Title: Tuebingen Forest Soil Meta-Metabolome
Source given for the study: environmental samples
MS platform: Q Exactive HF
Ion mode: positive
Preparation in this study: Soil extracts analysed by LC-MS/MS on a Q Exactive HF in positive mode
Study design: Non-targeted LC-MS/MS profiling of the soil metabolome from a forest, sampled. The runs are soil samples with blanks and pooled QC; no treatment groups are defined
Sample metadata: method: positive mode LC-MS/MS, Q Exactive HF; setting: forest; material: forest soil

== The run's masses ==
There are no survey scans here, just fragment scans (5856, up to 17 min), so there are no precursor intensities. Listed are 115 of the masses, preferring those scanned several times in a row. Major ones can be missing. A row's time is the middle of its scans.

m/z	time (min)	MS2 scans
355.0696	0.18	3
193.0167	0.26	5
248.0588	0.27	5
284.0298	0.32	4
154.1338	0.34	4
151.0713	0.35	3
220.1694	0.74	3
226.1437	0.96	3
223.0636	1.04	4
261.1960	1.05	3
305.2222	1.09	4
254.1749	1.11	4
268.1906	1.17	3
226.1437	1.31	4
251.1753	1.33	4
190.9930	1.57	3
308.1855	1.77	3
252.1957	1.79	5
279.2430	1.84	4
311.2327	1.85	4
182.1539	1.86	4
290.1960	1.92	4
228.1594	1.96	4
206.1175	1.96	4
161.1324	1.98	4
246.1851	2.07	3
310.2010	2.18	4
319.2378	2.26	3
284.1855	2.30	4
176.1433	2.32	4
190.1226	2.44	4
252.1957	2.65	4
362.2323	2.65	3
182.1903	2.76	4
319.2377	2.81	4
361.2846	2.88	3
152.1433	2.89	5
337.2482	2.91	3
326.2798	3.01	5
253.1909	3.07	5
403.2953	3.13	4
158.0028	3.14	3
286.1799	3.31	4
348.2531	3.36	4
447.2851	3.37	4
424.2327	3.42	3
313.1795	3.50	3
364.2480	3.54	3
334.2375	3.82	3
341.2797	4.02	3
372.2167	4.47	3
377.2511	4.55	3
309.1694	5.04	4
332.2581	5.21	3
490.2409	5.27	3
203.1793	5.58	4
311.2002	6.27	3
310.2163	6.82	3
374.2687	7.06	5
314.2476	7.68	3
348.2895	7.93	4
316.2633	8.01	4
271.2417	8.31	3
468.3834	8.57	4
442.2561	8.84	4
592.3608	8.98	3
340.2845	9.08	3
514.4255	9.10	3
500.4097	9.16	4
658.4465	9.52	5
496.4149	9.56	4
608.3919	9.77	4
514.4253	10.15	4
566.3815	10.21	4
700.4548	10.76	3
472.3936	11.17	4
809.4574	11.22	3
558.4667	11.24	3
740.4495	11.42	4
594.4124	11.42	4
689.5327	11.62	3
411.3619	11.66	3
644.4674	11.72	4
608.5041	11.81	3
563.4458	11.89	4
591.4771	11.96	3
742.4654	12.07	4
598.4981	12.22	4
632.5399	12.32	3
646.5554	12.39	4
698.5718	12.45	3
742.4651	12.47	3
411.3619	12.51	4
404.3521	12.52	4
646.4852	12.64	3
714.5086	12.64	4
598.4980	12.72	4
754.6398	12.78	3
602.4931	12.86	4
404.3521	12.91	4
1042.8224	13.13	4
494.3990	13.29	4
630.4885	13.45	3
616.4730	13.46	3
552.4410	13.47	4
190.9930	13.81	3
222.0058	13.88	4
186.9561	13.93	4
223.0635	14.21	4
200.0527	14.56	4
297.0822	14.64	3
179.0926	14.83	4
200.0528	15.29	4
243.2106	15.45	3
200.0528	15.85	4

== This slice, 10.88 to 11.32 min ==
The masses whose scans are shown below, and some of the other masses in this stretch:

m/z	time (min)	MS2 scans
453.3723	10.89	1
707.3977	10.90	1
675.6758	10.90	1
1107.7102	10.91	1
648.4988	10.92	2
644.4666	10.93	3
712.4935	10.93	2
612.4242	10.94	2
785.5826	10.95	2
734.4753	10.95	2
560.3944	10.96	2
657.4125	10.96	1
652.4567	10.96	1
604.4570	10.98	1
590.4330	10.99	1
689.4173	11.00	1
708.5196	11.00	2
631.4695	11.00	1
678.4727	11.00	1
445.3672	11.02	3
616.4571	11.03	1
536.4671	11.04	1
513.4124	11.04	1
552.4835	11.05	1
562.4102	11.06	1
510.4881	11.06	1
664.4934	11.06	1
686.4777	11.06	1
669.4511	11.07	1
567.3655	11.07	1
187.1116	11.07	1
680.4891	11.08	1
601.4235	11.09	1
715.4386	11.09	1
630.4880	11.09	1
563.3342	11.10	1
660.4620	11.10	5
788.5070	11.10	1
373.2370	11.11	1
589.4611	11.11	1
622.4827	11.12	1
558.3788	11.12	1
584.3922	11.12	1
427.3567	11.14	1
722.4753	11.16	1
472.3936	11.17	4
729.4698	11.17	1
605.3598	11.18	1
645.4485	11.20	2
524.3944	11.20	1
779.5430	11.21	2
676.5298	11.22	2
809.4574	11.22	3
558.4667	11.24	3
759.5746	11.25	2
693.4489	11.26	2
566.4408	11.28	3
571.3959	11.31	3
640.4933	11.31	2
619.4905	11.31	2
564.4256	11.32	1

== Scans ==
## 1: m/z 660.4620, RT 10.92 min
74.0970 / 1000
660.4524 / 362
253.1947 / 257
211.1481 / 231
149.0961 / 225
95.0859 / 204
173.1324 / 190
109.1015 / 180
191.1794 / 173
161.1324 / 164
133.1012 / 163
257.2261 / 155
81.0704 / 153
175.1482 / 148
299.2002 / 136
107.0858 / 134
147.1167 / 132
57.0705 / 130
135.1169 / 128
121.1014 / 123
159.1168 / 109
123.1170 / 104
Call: Tentative composition C40H63NNaO5+. Another ion of the same compound would help confirm this. Estimated probability 0.67.
Peak assignments: 57.0705 = C4H9+; 74.0970 = C4H12N+; 81.0704 = C6H9+; 95.0859 = C7H11+; 107.0858 = C8H11+; 109.1015 = C8H13+; 149.0961 = C10H13O+; 175.1482 = C13H19+; 191.1794 = C14H23+; 211.1481 = C16H19+; 253.1947 = C19H25+; 257.2261 = C19H29+; 299.2002 = C20H27O2+

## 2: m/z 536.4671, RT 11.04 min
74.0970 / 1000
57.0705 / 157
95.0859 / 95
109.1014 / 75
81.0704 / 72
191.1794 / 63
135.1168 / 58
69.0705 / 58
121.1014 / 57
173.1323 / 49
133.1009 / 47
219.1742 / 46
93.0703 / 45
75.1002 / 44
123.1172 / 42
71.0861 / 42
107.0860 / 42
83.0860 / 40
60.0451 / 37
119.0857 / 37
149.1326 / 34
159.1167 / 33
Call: Fragments with one fitting formula: 109.1014 C8H13+, 95.0859 C7H11+, 81.0704 C6H9+, 74.0970 C4H12N+. No formula scored well. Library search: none.

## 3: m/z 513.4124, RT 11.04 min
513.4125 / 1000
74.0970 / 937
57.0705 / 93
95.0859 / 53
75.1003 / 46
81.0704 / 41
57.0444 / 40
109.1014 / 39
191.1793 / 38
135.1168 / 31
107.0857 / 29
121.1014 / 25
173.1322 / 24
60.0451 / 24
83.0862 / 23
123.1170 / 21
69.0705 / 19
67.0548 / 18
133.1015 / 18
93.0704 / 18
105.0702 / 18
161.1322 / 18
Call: Tentative composition C28H58NaO6+. Another ion of the same compound would help confirm this.

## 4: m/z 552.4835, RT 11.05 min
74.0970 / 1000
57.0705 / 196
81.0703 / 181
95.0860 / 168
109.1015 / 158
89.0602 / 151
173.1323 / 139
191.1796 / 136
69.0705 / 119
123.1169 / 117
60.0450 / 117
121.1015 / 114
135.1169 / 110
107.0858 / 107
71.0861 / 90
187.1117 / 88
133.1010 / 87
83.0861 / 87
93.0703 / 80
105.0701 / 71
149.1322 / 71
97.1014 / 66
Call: The ion is C30H66NO7+. This scan alone may not settle the call. Estimated probability 0.93.
Peak assignments: 57.0705 = C4H9+; 69.0705 = C5H9+; 71.0861 = C5H11+; 81.0703 = C6H9+; 83.0861 = C6H11+; 93.0703 = C7H9+; 95.0860 = C7H11+; 97.1014 = C7H13+; 105.0701 = C8H9+; 107.0858 = C8H11+; 109.1015 = C8H13+; 187.1117 = C13H15O+; 191.1796 = C14H23+

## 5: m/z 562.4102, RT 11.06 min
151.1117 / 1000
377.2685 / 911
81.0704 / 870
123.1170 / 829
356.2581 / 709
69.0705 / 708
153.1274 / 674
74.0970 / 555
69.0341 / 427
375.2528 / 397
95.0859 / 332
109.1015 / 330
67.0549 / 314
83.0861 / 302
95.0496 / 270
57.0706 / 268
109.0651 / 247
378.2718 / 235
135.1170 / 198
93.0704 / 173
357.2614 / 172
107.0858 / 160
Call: Tentative composition C33H56NO6+. Estimated probability 0.82.
Peak assignments: 57.0706 = C4H9+; 67.0549 = C5H7+; 69.0341 = C4H5O+; 69.0705 = C5H9+; 74.0970 = C4H12N+; 81.0704 = C6H9+; 83.0861 = C6H11+; 93.0704 = C7H9+; 95.0496 = C6H7O+; 95.0859 = C7H11+; 107.0858 = C8H11+; 109.0651 = C7H9O+; 109.1015 = C8H13+; 151.1117 = C10H15O+; 153.1274 = C10H17O+; 356.2581 = C23H34NO2+; 375.2528 = C23H35O4+; 377.2685 = C23H37O4+

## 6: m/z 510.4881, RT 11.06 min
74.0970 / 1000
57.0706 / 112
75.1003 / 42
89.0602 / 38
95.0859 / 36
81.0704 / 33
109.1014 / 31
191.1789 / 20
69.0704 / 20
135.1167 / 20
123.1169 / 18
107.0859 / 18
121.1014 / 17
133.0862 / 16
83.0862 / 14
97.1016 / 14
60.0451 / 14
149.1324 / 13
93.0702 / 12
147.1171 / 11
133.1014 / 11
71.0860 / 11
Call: Tentative composition C32H64NO3+. Estimated probability 0.63.
Peak assignments: 57.0706 = C4H9+

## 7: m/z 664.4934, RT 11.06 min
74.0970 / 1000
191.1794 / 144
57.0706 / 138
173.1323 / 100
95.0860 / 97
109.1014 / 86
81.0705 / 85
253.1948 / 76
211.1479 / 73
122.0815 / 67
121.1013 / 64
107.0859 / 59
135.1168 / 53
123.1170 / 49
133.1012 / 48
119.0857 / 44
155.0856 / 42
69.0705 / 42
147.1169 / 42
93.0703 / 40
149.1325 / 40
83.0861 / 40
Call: Tentative composition C42H66NO5+. Another ion of the same compound would help confirm this. Estimated probability 0.89.
Peak assignments: 57.0706 = C4H9+; 69.0705 = C5H9+; 74.0970 = C4H12N+; 81.0705 = C6H9+; 83.0861 = C6H11+; 93.0703 = C7H9+; 95.0860 = C7H11+; 107.0859 = C8H11+; 109.1014 = C8H13+; 119.0857 = C9H11+; 122.0815 = C4H12NO3+; 155.0856 = C12H11+; 191.1794 = C14H23+; 211.1479 = C16H19+; 253.1948 = C19H25+

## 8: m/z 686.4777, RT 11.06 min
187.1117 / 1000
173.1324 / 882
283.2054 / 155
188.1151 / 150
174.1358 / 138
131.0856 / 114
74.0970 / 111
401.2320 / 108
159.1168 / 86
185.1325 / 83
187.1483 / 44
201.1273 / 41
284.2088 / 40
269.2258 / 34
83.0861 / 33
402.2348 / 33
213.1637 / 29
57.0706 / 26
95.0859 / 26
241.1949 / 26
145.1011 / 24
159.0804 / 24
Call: Candidate ion formulas, none certain: C44H64NO5+ 0.58. If C44H64NO5+: fragments: 401.2320 C24H33O5+, 283.2054 C20H27O+, 201.1273 C14H17O+, 187.1483 C14H19+, 187.1117 C13H15O+, 74.0970 C4H12N+. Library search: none.

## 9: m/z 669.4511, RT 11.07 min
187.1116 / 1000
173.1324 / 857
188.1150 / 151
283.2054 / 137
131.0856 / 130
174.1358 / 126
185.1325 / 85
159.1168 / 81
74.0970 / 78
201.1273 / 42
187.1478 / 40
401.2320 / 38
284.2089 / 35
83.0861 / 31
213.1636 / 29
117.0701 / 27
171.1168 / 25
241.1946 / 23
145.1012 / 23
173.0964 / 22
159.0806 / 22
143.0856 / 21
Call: Candidate ion formulas, none certain: C44H61O5+ 0.52. The first would be C44H60O5 as [M+H]+. If C44H61O5+: fragments: 283.2054 C20H27O+, 201.1273 C14H17O+, 187.1116 C13H15O+. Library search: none.

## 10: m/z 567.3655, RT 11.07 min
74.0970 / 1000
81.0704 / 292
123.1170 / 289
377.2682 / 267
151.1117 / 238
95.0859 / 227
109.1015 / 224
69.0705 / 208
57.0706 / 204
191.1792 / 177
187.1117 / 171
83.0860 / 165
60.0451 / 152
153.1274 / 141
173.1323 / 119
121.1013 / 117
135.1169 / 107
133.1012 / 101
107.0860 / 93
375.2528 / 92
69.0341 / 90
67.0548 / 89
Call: Tentative composition C33H52NaO6+. Another ion of the same compound would help confirm this. Estimated probability 0.81.
Peak assignments: 57.0706 = C4H9+; 67.0548 = C5H7+; 69.0341 = C4H5O+; 69.0705 = C5H9+; 81.0704 = C6H9+; 83.0860 = C6H11+; 95.0859 = C7H11+; 107.0860 = C8H11+; 109.1015 = C8H13+; 151.1117 = C10H15O+; 153.1274 = C10H17O+; 187.1117 = C13H15O+; 191.1792 = C14H23+; 375.2528 = C23H35O4+; 377.2682 = C23H37O4+

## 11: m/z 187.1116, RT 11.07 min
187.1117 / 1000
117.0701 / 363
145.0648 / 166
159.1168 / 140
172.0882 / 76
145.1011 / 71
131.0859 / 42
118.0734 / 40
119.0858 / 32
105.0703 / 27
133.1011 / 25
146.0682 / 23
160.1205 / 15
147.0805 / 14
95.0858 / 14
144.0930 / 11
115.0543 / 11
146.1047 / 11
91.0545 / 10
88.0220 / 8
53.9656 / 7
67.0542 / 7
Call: The ion is C13H15O+. Estimated probability 1.00.
Peak assignments: 105.0703 = C8H9+; 117.0701 = C9H9+; 119.0858 = C9H11+; 145.0648 = C10H9O+; 172.0882 = C12H12O+•; 187.1117 = precursor

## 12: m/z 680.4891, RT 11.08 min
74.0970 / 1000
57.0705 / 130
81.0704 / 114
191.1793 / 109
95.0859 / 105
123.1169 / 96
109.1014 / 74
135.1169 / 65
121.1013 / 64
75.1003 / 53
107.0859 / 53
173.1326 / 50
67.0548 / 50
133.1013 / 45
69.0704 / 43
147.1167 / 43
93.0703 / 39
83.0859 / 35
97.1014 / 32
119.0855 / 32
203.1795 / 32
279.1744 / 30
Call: Fragments with one fitting formula: 109.1014 C8H13+, 107.0859 C8H11+, 95.0859 C7H11+, 81.0704 C6H9+. No formula scored well. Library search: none.

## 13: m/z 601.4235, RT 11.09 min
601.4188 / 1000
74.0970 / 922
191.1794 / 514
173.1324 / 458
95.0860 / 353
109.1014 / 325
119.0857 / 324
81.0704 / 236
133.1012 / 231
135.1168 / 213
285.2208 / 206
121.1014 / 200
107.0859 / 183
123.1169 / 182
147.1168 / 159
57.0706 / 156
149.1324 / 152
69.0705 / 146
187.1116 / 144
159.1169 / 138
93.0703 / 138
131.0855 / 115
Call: Fragments with one fitting formula: 119.0857 C9H11+, 109.1014 C8H13+, 107.0859 C8H11+, 95.0860 C7H11+, 93.0703 C7H9+, 81.0704 C6H9+. No formula scored well. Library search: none.

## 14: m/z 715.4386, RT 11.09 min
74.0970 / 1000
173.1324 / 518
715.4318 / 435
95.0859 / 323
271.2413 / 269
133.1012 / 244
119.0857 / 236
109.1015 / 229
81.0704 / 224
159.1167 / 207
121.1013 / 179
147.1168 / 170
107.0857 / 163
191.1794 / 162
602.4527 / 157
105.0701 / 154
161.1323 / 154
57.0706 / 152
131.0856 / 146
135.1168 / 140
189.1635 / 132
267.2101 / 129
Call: Fragments with one fitting formula: 119.0857 C9H11+, 109.1015 C8H13+, 107.0857 C8H11+, 105.0701 C8H9+, 95.0859 C7H11+, 81.0704 C6H9+, 74.0970 C4H12N+. No formula scored well. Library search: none.

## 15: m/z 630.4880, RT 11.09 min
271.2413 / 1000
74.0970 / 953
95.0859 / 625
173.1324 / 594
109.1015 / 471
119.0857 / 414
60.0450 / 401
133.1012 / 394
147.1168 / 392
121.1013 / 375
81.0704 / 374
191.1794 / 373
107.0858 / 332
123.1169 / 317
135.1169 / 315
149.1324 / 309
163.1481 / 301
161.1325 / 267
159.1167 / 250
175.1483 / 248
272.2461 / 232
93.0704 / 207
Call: Tentative composition C42H64NO3+. Another ion of the same compound would help confirm this. Estimated probability 0.77.
Peak assignments: 60.0450 = C2H6NO+; 74.0970 = C4H12N+; 81.0704 = C6H9+; 93.0704 = C7H9+; 95.0859 = C7H11+; 107.0858 = C8H11+; 109.1015 = C8H13+; 119.0857 = C9H11+; 163.1481 = C12H19+; 175.1483 = C13H19+; 191.1794 = C14H23+; 271.2413 = C20H31+

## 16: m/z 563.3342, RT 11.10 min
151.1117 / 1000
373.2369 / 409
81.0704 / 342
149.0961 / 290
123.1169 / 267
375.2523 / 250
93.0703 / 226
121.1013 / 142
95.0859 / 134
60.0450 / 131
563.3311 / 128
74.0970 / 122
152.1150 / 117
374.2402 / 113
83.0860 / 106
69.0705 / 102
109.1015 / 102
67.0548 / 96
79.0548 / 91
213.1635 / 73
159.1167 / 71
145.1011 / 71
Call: Tentative composition C33H48NaO6+. Another ion of the same compound would help confirm this. Estimated probability 0.85.
Peak assignments: 67.0548 = C5H7+; 69.0705 = C5H9+; 79.0548 = C6H7+; 81.0704 = C6H9+; 83.0860 = C6H11+; 93.0703 = C7H9+; 95.0859 = C7H11+; 109.1015 = C8H13+; 149.0961 = C10H13O+; 151.1117 = C10H15O+; 213.1635 = C16H21+; 373.2369 = C23H33O4+; 375.2523 = C23H35O4+; 563.3311 = precursor

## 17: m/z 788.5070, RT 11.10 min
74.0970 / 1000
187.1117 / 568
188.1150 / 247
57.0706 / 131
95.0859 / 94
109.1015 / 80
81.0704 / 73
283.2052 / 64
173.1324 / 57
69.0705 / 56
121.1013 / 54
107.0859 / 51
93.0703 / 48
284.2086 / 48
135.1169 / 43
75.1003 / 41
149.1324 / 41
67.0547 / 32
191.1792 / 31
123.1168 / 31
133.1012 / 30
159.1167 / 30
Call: Fragments with one fitting formula: 109.1015 C8H13+, 107.0859 C8H11+, 95.0859 C7H11+. No formula scored well. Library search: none.

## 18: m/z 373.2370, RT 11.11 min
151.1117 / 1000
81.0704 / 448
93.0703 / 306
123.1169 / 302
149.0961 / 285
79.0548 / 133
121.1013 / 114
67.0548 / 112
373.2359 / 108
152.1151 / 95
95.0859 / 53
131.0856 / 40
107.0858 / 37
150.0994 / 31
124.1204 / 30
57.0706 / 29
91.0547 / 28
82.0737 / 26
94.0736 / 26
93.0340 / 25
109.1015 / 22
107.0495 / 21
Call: The ion is C23H33O4+. Estimated probability 0.96.
Peak assignments: 67.0548 = C5H7+; 79.0548 = C6H7+; 81.0704 = C6H9+; 93.0703 = C7H9+; 95.0859 = C7H11+; 149.0961 = C10H13O+; 151.1117 = C10H15O+; 373.2359 = precursor

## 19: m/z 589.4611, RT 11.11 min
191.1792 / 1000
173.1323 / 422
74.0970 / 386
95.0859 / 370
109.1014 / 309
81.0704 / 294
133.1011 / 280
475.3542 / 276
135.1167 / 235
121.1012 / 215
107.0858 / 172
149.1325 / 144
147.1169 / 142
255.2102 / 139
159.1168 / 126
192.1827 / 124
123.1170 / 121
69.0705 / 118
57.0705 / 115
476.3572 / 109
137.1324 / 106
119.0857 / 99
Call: C40H61O3+; most likely C40H60O3 as [M+H]+. No structure assigned. Estimated probability 0.82.
Peak assignments: 57.0705 = C4H9+; 69.0705 = C5H9+; 81.0704 = C6H9+; 95.0859 = C7H11+; 107.0858 = C8H11+; 109.1014 = C8H13+; 119.0857 = C9H11+; 137.1324 = C10H17+; 191.1792 = C14H23+; 255.2102 = C19H27+

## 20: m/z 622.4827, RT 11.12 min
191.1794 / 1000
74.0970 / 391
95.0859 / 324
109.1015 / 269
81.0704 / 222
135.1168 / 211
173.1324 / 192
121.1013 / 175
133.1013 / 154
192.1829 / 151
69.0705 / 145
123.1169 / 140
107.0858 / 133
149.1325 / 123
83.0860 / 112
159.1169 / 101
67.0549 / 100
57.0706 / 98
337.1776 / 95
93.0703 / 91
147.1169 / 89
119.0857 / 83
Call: The ion is C40H64NO4+. Estimated probability 0.99.
Peak assignments: 57.0706 = C4H9+; 67.0549 = C5H7+; 69.0705 = C5H9+; 81.0704 = C6H9+; 83.0860 = C6H11+; 93.0703 = C7H9+; 95.0859 = C7H11+; 107.0858 = C8H11+; 109.1015 = C8H13+; 119.0857 = C9H11+; 191.1794 = C14H23+

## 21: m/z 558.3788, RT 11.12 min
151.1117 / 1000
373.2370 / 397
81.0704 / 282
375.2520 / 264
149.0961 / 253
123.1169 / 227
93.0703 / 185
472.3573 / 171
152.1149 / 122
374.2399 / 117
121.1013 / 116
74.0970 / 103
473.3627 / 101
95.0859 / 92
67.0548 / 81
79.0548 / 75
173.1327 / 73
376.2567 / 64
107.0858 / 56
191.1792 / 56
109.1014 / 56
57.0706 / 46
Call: Tentative composition C33H52NO6+. Estimated probability 0.87.
Structure candidates for C33H48O6 [M+NH4]+, most likely first: Leptomycin, CCC(C=CC1OC(=O)C=CC1C)=CC(C)CC=CC(C)=CC(C)C(=O)C(C)C(O)C(C)CC(C)=CC(=O)O, p=0.32; not listed, p=0.68
Peak assignments: 57.0706 = C4H9+; 67.0548 = C5H7+; 79.0548 = C6H7+; 81.0704 = C6H9+; 93.0703 = C7H9+; 95.0859 = C7H11+; 107.0858 = C8H11+; 109.1014 = C8H13+; 149.0961 = C10H13O+; 151.1117 = C10H15O+; 191.1792 = C14H23+; 373.2370 = C23H33O4+; 473.3627 = C30H49O4+

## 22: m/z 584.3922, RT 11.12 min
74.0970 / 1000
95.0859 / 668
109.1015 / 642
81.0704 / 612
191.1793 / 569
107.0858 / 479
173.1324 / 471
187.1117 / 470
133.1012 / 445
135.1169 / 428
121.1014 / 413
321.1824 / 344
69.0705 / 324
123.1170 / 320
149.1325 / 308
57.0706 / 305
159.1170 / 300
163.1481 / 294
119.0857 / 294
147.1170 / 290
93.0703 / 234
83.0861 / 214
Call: Tentative composition C33H55NNaO6+. Another ion of the same compound would help confirm this. Estimated probability 0.80.
Peak assignments: 57.0706 = C4H9+; 69.0705 = C5H9+; 74.0970 = C4H12N+; 81.0704 = C6H9+; 83.0861 = C6H11+; 93.0703 = C7H9+; 95.0859 = C7H11+; 107.0858 = C8H11+; 109.1015 = C8H13+; 119.0857 = C9H11+; 163.1481 = C12H19+; 187.1117 = C13H15O+; 191.1793 = C14H23+; 321.1824 = C20H26NaO2+

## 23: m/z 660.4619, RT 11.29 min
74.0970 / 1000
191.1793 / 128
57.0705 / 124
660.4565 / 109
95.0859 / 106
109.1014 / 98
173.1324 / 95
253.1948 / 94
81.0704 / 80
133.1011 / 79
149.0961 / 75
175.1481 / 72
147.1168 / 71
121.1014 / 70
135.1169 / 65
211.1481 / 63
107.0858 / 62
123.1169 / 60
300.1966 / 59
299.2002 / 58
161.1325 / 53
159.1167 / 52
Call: Fragments with one fitting formula: 149.0961 C10H13O+, 109.1014 C8H13+, 107.0858 C8H11+, 95.0859 C7H11+, 81.0704 C6H9+. No formula scored well. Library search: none.

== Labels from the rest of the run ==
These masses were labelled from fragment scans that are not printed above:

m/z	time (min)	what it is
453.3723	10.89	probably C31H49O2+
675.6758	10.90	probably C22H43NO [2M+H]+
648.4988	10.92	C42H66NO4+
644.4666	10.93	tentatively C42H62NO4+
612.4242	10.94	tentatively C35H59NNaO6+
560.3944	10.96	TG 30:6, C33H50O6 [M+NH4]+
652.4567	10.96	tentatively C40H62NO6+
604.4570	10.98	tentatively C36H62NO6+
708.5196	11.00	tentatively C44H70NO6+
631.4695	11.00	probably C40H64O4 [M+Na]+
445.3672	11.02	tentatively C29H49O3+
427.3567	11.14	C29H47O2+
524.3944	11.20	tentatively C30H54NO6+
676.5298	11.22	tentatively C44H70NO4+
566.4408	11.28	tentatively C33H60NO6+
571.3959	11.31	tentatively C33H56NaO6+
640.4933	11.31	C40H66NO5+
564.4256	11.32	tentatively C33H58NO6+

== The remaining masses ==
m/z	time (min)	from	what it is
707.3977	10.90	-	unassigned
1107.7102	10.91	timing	probably [2M+Na]+ of the molecule that gives 560.3944 (TG 30:6)
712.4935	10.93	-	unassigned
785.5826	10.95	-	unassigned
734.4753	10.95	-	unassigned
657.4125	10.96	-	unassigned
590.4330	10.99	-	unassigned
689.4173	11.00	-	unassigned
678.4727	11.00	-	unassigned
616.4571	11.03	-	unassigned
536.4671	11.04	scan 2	unassigned
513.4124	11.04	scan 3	tentatively C28H58NaO6+
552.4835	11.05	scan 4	probably C30H66NO7+
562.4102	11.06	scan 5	tentatively C33H56NO6+
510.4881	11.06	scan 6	tentatively C32H64NO3+
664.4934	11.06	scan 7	tentatively C42H66NO5+
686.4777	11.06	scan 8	unassigned
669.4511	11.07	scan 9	unassigned
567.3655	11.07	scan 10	tentatively C33H52NaO6+
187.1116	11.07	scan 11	C13H15O+
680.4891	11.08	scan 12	unassigned
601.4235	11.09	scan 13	unassigned
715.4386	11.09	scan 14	unassigned
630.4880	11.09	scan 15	tentatively C42H64NO3+
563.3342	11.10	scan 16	tentatively C33H48NaO6+
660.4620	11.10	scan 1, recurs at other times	tentatively C40H63NNaO5+ (perhaps background, or a peak's tail)
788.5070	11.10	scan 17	unassigned
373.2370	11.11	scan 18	C23H33O4+
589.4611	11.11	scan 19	probably C40H60O3 [M+H]+
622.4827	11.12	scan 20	C40H64NO4+
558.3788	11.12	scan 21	tentatively C33H52NO6+
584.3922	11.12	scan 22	tentatively C33H55NNaO6+
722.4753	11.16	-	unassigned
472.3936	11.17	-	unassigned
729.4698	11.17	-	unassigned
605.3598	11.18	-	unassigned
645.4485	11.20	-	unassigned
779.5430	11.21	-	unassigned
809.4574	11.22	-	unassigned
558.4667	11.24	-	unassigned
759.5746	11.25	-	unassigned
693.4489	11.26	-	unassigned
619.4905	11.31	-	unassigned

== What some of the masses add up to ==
- At 10.96 min, 2 masses probably come from one molecule, TG 30:6 (C33H50O6): 560.3944 [M+NH4]+ and 1107.7102 [2M+Na]+.